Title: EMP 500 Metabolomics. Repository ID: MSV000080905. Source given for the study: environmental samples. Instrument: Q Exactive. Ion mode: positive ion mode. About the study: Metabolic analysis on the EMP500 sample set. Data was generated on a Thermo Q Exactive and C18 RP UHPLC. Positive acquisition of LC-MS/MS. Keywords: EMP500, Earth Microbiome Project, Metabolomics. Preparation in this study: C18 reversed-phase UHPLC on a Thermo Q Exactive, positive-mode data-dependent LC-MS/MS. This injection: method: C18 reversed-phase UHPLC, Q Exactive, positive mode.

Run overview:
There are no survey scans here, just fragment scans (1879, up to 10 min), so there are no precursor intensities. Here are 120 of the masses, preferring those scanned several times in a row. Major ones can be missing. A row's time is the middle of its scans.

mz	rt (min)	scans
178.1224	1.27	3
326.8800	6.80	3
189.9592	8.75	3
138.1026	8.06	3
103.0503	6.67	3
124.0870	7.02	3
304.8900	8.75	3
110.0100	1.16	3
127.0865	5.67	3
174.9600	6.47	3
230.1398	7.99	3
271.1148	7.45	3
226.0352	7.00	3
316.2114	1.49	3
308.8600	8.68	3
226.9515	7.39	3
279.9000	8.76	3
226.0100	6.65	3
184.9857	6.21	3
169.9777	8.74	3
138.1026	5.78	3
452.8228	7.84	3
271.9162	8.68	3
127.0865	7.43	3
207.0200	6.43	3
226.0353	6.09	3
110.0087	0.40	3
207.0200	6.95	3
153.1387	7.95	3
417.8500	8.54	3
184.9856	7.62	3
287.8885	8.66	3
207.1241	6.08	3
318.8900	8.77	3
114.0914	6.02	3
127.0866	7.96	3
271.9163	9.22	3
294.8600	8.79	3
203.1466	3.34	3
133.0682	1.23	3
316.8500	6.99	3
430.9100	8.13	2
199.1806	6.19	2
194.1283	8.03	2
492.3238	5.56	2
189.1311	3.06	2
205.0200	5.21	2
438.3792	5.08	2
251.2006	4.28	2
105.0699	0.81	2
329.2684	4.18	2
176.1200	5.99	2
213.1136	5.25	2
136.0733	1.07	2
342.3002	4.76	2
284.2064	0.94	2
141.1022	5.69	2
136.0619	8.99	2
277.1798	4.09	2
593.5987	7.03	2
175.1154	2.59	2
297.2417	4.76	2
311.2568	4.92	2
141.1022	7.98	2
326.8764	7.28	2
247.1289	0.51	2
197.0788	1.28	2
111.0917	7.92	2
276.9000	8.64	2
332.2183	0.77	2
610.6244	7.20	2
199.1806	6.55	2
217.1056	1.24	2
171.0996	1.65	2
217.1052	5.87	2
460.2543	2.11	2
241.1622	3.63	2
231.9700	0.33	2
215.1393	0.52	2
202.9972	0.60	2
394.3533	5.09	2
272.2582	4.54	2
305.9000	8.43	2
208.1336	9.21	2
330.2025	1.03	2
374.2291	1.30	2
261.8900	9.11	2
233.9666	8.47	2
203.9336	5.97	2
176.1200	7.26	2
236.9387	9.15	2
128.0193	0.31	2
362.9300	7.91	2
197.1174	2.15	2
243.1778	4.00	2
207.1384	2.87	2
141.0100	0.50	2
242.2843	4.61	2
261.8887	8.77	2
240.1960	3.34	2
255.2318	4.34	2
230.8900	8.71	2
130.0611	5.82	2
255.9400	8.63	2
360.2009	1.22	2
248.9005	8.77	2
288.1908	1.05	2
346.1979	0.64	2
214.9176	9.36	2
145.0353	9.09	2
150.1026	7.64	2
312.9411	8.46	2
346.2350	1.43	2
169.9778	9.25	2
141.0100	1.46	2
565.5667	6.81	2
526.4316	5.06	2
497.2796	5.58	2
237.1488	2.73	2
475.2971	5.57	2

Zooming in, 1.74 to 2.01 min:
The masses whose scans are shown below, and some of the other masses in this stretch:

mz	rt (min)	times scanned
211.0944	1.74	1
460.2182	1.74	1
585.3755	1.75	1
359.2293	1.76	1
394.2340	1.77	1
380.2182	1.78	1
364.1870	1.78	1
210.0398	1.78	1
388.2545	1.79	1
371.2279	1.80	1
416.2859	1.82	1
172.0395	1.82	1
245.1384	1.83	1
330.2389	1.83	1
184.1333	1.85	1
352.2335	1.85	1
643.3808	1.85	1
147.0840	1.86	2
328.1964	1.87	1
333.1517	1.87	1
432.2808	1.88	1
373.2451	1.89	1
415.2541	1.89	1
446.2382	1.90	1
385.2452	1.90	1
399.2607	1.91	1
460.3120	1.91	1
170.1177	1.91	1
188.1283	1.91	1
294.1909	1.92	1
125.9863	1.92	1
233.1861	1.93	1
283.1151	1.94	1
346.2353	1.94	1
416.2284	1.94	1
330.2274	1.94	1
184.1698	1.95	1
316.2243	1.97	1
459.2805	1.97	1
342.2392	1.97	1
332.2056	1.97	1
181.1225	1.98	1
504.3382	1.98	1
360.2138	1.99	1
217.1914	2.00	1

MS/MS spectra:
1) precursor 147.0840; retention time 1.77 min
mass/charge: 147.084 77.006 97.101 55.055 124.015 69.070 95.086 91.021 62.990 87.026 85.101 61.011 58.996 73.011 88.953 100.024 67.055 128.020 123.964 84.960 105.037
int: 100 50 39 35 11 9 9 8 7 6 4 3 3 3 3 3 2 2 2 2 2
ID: Ion C7H15OS+, likely [M+H]+ of C7H14OS; structure open. Confidence 0.85.
Assigned peaks: 147.084: C7H15OS+ precursor; 97.101: C7H13+; 95.086: C7H11+; 91.021: C3H7OS+; 87.026: C4H7S+; 85.101: C6H13+; 77.006: C2H5OS+; 73.011: C3H5S+; 69.070: C5H9+; 67.055: C5H7+; 62.990: CH3OS+; 61.011: C2H5S+; 58.996: C2H3S+; 55.055: C4H7+

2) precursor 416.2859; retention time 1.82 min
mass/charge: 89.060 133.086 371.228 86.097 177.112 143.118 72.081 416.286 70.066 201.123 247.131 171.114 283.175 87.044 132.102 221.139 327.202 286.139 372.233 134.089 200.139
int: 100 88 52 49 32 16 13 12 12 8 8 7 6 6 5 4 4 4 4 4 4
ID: Tentative composition C18H42NO9+. Confidence 0.84. Class: Organooxygen compounds.
Assigned peaks: 416.286: C18H42NO9+ precursor; 371.228: C16H35O9+; 327.202: C14H31O8+; 283.175: C12H27O7+; 221.139: C10H21O5+; 177.112: C8H17O4+; 133.086: C6H13O3+; 89.060: C4H9O2+; 87.044: C4H7O2+

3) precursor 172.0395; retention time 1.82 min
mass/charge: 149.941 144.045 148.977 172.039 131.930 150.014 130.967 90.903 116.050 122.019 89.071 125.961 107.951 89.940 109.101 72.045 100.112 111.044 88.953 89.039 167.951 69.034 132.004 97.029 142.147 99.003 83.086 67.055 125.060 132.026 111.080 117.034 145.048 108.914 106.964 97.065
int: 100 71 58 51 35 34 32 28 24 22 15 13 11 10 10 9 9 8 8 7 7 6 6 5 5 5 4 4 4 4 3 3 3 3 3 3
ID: Tentative composition C10H6NO2+. The call may need more than this one scan. Some main peaks are unassigned, so the spectrum may be mixed.

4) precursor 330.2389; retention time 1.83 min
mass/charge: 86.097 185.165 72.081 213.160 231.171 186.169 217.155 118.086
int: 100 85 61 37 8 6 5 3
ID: Ion C16H32N3O4+, likely [M+H]+ of C16H31N3O4; structure open. Confidence 1.00. Class: Polypeptides.
Chance of each structure for C16H31N3O4 [M+H]+: Leu-Val-Val, CC(C)CC(N)C(=O)NC(C(=O)NC(C(=O)O)C(C)C)C(C)C 0.11; Ile-Val-Val, CCC(C)C(N)C(=O)NC(C(=O)NC(C(=O)O)C(C)C)C(C)C 0.05; Val-Ile-Val, CCC(C)C(NC(=O)C(N)C(C)C)C(=O)NC(C(=O)O)C(C)C 0.05; Val-Leu-Val, CC(C)CC(NC(=O)C(N)C(C)C)C(=O)NC(C(=O)O)C(C)C 0.03; something else 0.76
Assigned peaks: 231.171: C11H23N2O3+; 217.155: C10H21N2O3+; 213.160: C11H21N2O2+; 185.165: C10H21N2O+; 86.097: C5H12N+; 72.081: C4H10N+

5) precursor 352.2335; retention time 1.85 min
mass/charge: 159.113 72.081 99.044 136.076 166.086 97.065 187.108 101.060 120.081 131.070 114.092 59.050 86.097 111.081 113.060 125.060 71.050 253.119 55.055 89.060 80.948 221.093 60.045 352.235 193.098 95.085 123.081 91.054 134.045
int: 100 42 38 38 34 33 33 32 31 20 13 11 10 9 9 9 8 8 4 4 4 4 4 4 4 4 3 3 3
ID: Tentative composition C16H34NO7+. This scan alone may not settle the call. Confidence 0.90.
Assigned peaks: 352.235: C16H34NO7+ precursor; 166.086: C9H12NO2+; 131.070: C6H11O3+; 125.060: C7H9O2+; 113.060: C6H9O2+; 111.081: C7H11O+; 101.060: C5H9O2+; 99.044: C5H7O2+; 97.065: C6H9O+; 89.060: C4H9O2+; 71.050: C4H7O+; 59.050: C3H7O+; 55.055: C4H7+

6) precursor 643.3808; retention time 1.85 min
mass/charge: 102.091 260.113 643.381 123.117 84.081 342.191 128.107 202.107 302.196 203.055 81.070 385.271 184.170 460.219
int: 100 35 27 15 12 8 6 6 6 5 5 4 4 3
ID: Low-mass fragments fit 128.107 C7H14NO+, 123.117 C9H15+, 84.081 C5H10N+. Formula candidates: C32H55N2O11+ 0.19. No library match.

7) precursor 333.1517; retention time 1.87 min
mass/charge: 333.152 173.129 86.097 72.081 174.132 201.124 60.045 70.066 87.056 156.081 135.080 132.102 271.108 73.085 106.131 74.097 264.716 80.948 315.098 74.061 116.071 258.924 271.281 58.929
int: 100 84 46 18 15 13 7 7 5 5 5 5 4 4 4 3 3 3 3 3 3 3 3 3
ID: Low-mass fragments fit 132.102 C6H14NO2+, 87.056 C3H7N2O+, 86.097 C5H12N+, 72.081 C4H10N+, 70.066 C4H8N+, 60.045 C2H6NO+. Commonly read as 86.097 (leucine or isoleucine immonium), though other structures fit. Formula candidates: C11H21N6O6+ 0.12. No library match.

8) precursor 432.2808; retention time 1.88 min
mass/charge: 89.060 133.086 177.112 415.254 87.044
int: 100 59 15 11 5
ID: [M+NH4]+ of C18H38O10, probably Nonaethylene glycol, OCCOCCOCCOCCOCCOCCOCCOCCOCCO. Confidence 0.88. Class: Organooxygen compounds.
Chance of each structure for C18H38O10 [M+NH4]+: Nonaethylene glycol, OCCOCCOCCOCCOCCOCCOCCOCCOCCO 0.88; something else 0.12
Assigned peaks: 415.254: C18H39O10+; 177.112: C8H17O4+ (*CCOCCOCCOCCO); 133.086: C6H13O3+ (*CCOCCOCCO); 89.060: C4H9O2+ (*CCOCCO); 87.044: C4H7O2+

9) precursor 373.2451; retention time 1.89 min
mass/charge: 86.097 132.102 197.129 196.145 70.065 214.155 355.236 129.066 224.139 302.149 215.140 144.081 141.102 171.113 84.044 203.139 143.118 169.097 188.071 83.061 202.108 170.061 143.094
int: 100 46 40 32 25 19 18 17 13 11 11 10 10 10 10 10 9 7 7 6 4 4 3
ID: Ion C17H33N4O5+, likely [M+H]+ of C17H32N4O5; structure open. Confidence 0.96.
Chance of each structure for C17H32N4O5 [M+H]+: Gln-Ile-Leu, CCC(C)C(NC(=O)C(N)CCC(N)=O)C(=O)NC(CC(C)C)C(=O)O 0.08; Gln-Leu-Ile, CCC(C)C(NC(=O)C(CC(C)C)NC(=O)C(N)CCC(N)=O)C(=O)O 0.05; Gln-Leu-Leu, CC(C)CC(NC(=O)C(CC(C)C)NC(=O)C(N)CCC(N)=O)C(=O)O 0.05; something else 0.82
Assigned peaks: 355.236: C17H31N4O4+; 224.139: C11H18N3O2+; 215.140: C10H19N2O3+; 214.155: C10H20N3O2+; 203.139: C9H19N2O3+; 197.129: C10H17N2O2+; 196.145: C10H18N3O+; 188.071: C11H10NO2+; 171.113: C8H15N2O2+; 169.097: C8H13N2O2+; 144.081: C10H10N+; 143.118: C7H15N2O+; 141.102: C7H13N2O+; 132.102: C6H14NO2+; 129.066: C5H9N2O2+; 86.097: C5H12N+; 84.044: C4H6NO+; 83.061: C4H7N2+; 70.065: C4H8N+

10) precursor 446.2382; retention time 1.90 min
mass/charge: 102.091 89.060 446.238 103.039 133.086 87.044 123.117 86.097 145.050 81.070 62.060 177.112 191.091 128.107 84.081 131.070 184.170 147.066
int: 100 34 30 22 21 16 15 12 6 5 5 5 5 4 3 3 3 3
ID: Formula candidates: C21H36NO9+ 0.82. Under C21H36NO9+: fragment formulas: 191.091 C8H15O5+, 177.112 C8H17O4+, 145.050 C6H9O4+, 133.086 C6H13O3+, 123.117 C9H15+, 103.039 C4H7O3+, 89.060 C4H9O2+, 87.044 C4H7O2+, 81.070 C6H9+. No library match.

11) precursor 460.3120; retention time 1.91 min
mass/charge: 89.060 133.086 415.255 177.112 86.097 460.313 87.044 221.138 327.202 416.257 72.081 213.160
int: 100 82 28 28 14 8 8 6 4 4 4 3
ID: [M+NH4]+ of C20H42O10; best candidate, uncertain: PEG-10EO, CCOCCOCCOCCOCCOCCOCCOCCOCCOCCO. Confidence 0.54. Class: Organooxygen compounds.
Chance of each structure for C20H42O10 [M+NH4]+: PEG-10EO, CCOCCOCCOCCOCCOCCOCCOCCOCCOCCO 0.54; something else 0.46
Assigned peaks: 460.313: C20H46NO10+ precursor; 415.255: C18H39O10+; 327.202: C14H31O8+; 221.138: C10H21O5+; 177.112: C8H17O4+; 133.086: C6H13O3+; 89.060: C4H9O2+; 87.044: C4H7O2+

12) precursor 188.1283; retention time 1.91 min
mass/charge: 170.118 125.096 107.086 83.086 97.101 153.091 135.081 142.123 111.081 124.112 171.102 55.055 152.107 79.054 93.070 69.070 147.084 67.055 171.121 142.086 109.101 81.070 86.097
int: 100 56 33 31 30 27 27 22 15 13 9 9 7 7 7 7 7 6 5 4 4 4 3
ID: [M+H]+ of C9H17NO3; best candidate, uncertain: 9-amino-9-oxononanoic acid, NC(=O)CCCCCCCC(=O)O. Confidence 0.52. Class: Fatty Acyls.
Chance of each structure for C9H17NO3 [M+H]+: 9-amino-9-oxononanoic acid, NC(=O)CCCCCCCC(=O)O 0.52; 8-amino-7-oxononanoic acid, CC(N)C(=O)CCCCCC(=O)O 0.07; 8-amino-2-methyl-8-oxooctanoic acid, CC(CCCCCC(N)=O)C(=O)O 0.05; something else 0.36
Assigned peaks: 171.102: C9H15O3+; 170.118: C9H16NO2+; 153.091: C9H13O2+; 152.107: C9H14NO+; 142.123: C8H16NO+; 142.086: C7H12NO2+; 135.081: C9H11O+; 125.096: C8H13O+; 124.112: C8H14N+; 111.081: C7H11O+; 107.086: C8H11+; 97.101: C7H13+; 93.070: C7H9+; 83.086: C6H11+; 79.054: C6H7+; 69.070: C5H9+; 67.055: C5H7+; 55.055: C4H7+

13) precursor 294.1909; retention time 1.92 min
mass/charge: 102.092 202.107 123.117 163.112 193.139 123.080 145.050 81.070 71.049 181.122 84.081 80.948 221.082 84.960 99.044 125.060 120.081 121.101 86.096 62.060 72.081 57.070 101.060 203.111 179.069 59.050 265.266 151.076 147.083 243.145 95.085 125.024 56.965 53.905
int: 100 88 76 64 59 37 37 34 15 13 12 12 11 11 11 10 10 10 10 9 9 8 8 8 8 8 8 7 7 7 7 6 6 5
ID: Tentative composition C13H28NO6+. This scan alone may not settle the call. Confidence 0.80.
Chance of each structure for C13H24O6 [M+NH4]+: C#CCOCCOCCOCCOCCOCCO 0.13; something else 0.87
Assigned peaks: 181.122: C11H17O2+; 163.112: C11H15O+; 151.076: C9H11O2+; 145.050: C6H9O4+; 125.060: C7H9O2+; 125.024: C6H5O3+; 123.117: C9H15+; 123.080: C8H11O+; 121.101: C9H13+; 120.081: C8H10N+; 102.092: C5H12NO+; 101.060: C5H9O2+; 99.044: C5H7O2+; 95.085: C7H11+; 86.096: C5H12N+; 84.081: C5H10N+; 81.070: C6H9+; 72.081: C4H10N+; 71.049: C4H7O+; 62.060: C2H8NO+; 59.050: C3H7O+; 57.070: C4H9+

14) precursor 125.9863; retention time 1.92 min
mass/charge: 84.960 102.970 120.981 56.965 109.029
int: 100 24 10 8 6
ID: Reads as calcium adduct ion (CaC3H4NO2+). Confidence 0.65.

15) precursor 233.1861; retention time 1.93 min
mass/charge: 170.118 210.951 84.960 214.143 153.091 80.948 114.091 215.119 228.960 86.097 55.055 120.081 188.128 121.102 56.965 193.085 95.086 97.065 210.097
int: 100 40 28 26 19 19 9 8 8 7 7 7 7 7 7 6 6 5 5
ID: Tentative composition C11H25N2O3+.

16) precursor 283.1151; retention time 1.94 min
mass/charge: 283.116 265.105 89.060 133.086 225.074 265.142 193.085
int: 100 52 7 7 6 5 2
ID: Ion C12H20NaO6+, likely [M+Na]+ of C12H20O6; structure open. Confidence 0.89.
Assigned peaks: 283.116: C12H20NaO6+ precursor; 265.105: C12H18NaO5+; 225.074: C9H14NaO5+; 133.086: C6H13O3+; 89.060: C4H9O2+

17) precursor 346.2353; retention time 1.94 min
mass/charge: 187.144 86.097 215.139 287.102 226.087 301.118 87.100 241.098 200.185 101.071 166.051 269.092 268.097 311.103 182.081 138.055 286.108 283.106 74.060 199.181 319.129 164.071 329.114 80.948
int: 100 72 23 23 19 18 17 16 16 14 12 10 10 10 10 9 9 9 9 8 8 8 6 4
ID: Ion C16H32N3O5+, likely [M+H]+ of C16H31N3O5; structure open. Confidence 0.76.
Assigned peaks: 215.139: C10H19N2O3+; 199.181: C11H23N2O+; 187.144: C9H19N2O2+; 182.081: C9H12NO3+; 166.051: C8H8NO3+; 164.071: C9H10NO2+; 138.055: C7H8NO2+; 101.071: C4H9N2O+; 86.097: C5H12N+; 74.060: C3H8NO+

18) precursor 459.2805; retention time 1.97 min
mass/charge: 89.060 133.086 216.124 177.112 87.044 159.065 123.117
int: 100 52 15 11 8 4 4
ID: [M+H]+ of C20H42O11; best candidate, uncertain: decaethylene glycol, OCCOCCOCCOCCOCCOCCOCCOCCOCCOCCO. Confidence 0.65. Class: Organooxygen compounds.
Chance of each structure for C20H42O11 [M+H]+: decaethylene glycol, OCCOCCOCCOCCOCCOCCOCCOCCOCCOCCO 0.65; something else 0.35
Assigned peaks: 177.112: C8H17O4+; 133.086: C6H13O3+; 89.060: C4H9O2+; 87.044: C4H7O2+

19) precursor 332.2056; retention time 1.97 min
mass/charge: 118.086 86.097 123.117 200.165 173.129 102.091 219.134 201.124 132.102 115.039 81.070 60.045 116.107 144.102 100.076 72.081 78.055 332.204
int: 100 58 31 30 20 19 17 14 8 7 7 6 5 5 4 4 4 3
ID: Tentative composition C16H30NO6+. Confidence 0.68.
Assigned peaks: 332.204: C16H30NO6+ precursor; 200.165: C11H22NO2+; 144.102: C7H14NO2+; 132.102: C6H14NO2+; 123.117: C9H15+; 118.086: C5H12NO2+; 116.107: C6H14NO+; 115.039: C5H7O3+; 102.091: C5H12NO+; 100.076: C5H10NO+; 86.097: C5H12N+; 81.070: C6H9+; 72.081: C4H10N+; 60.045: C2H6NO+

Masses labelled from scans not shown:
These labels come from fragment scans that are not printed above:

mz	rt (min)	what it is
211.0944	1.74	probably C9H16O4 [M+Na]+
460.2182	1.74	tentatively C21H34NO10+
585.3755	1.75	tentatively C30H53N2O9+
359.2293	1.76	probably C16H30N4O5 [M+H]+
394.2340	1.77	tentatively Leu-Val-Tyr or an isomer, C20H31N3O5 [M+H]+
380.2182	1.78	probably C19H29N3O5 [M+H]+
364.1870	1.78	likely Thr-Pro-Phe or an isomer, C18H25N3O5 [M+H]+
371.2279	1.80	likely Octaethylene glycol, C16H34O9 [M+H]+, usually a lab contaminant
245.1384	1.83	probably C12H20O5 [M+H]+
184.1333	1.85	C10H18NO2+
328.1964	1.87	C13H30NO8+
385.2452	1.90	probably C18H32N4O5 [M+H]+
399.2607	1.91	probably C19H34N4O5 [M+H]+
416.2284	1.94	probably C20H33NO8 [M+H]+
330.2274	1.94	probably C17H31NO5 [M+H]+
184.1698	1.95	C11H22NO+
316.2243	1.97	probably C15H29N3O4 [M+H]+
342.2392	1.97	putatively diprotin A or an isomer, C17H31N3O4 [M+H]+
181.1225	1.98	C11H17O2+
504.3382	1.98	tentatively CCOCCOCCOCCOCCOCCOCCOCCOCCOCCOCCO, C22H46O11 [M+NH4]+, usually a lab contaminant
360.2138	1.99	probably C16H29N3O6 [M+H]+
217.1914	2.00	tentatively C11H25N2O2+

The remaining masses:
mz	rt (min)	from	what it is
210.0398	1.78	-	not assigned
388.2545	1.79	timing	probably [M+NH4]+ of the molecule that gives 371.2279 (likely Octaethylene glycol), usually a lab contaminant
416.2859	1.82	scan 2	tentatively C18H42NO9+, in a PEG-type series, so probably a contaminant
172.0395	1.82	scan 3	tentatively C10H6NO2+ (the spectrum may be mixed)
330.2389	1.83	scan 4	probably C16H31N3O4 [M+H]+
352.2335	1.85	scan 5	tentatively C16H34NO7+
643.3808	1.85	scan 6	not assigned
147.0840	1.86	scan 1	probably C7H14OS [M+H]+
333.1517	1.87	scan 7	not assigned
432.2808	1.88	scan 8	likely Nonaethylene glycol, C18H38O10 [M+NH4]+, usually a lab contaminant
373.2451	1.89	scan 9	probably C17H32N4O5 [M+H]+
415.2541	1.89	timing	probably [M+H]+ of the molecule that gives 432.2808 (likely Nonaethylene glycol), usually a lab contaminant
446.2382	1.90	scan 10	not assigned
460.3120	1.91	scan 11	tentatively PEG-10EO, C20H42O10 [M+NH4]+, usually a lab contaminant
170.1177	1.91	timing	probably [M+H-H2O]+ of the molecule that gives 188.1283 (tentatively 9-amino-9-oxononanoic acid)
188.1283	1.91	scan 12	tentatively 9-amino-9-oxononanoic acid, C9H17NO3 [M+H]+
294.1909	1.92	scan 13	tentatively C13H28NO6+
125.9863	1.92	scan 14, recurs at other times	probably a calcium adduct ion (perhaps background, or a peak's tail)
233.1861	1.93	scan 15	tentatively C11H25N2O3+
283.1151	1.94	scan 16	probably C12H20O6 [M+Na]+
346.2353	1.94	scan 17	probably C16H31N3O5 [M+H]+
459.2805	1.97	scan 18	tentatively decaethylene glycol, C20H42O11 [M+H]+, usually a lab contaminant
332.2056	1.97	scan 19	tentatively C16H30NO6+

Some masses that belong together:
- At 1.80 min, 2 masses probably come from one molecule, likely Octaethylene glycol (C16H34O9), usually a lab contaminant: 371.2279 [M+H]+ and 388.2545 [M+NH4]+.
- At 1.88 min, 2 masses probably come from one molecule, likely Nonaethylene glycol (C18H38O10), usually a lab contaminant: 432.2808 [M+NH4]+ and 415.2541 [M+H]+.
- At 1.91 min, 2 masses probably come from one molecule, tentatively 9-amino-9-oxononanoic acid (C9H17NO3): 188.1283 [M+H]+ and 170.1177 [M+H-H2O]+.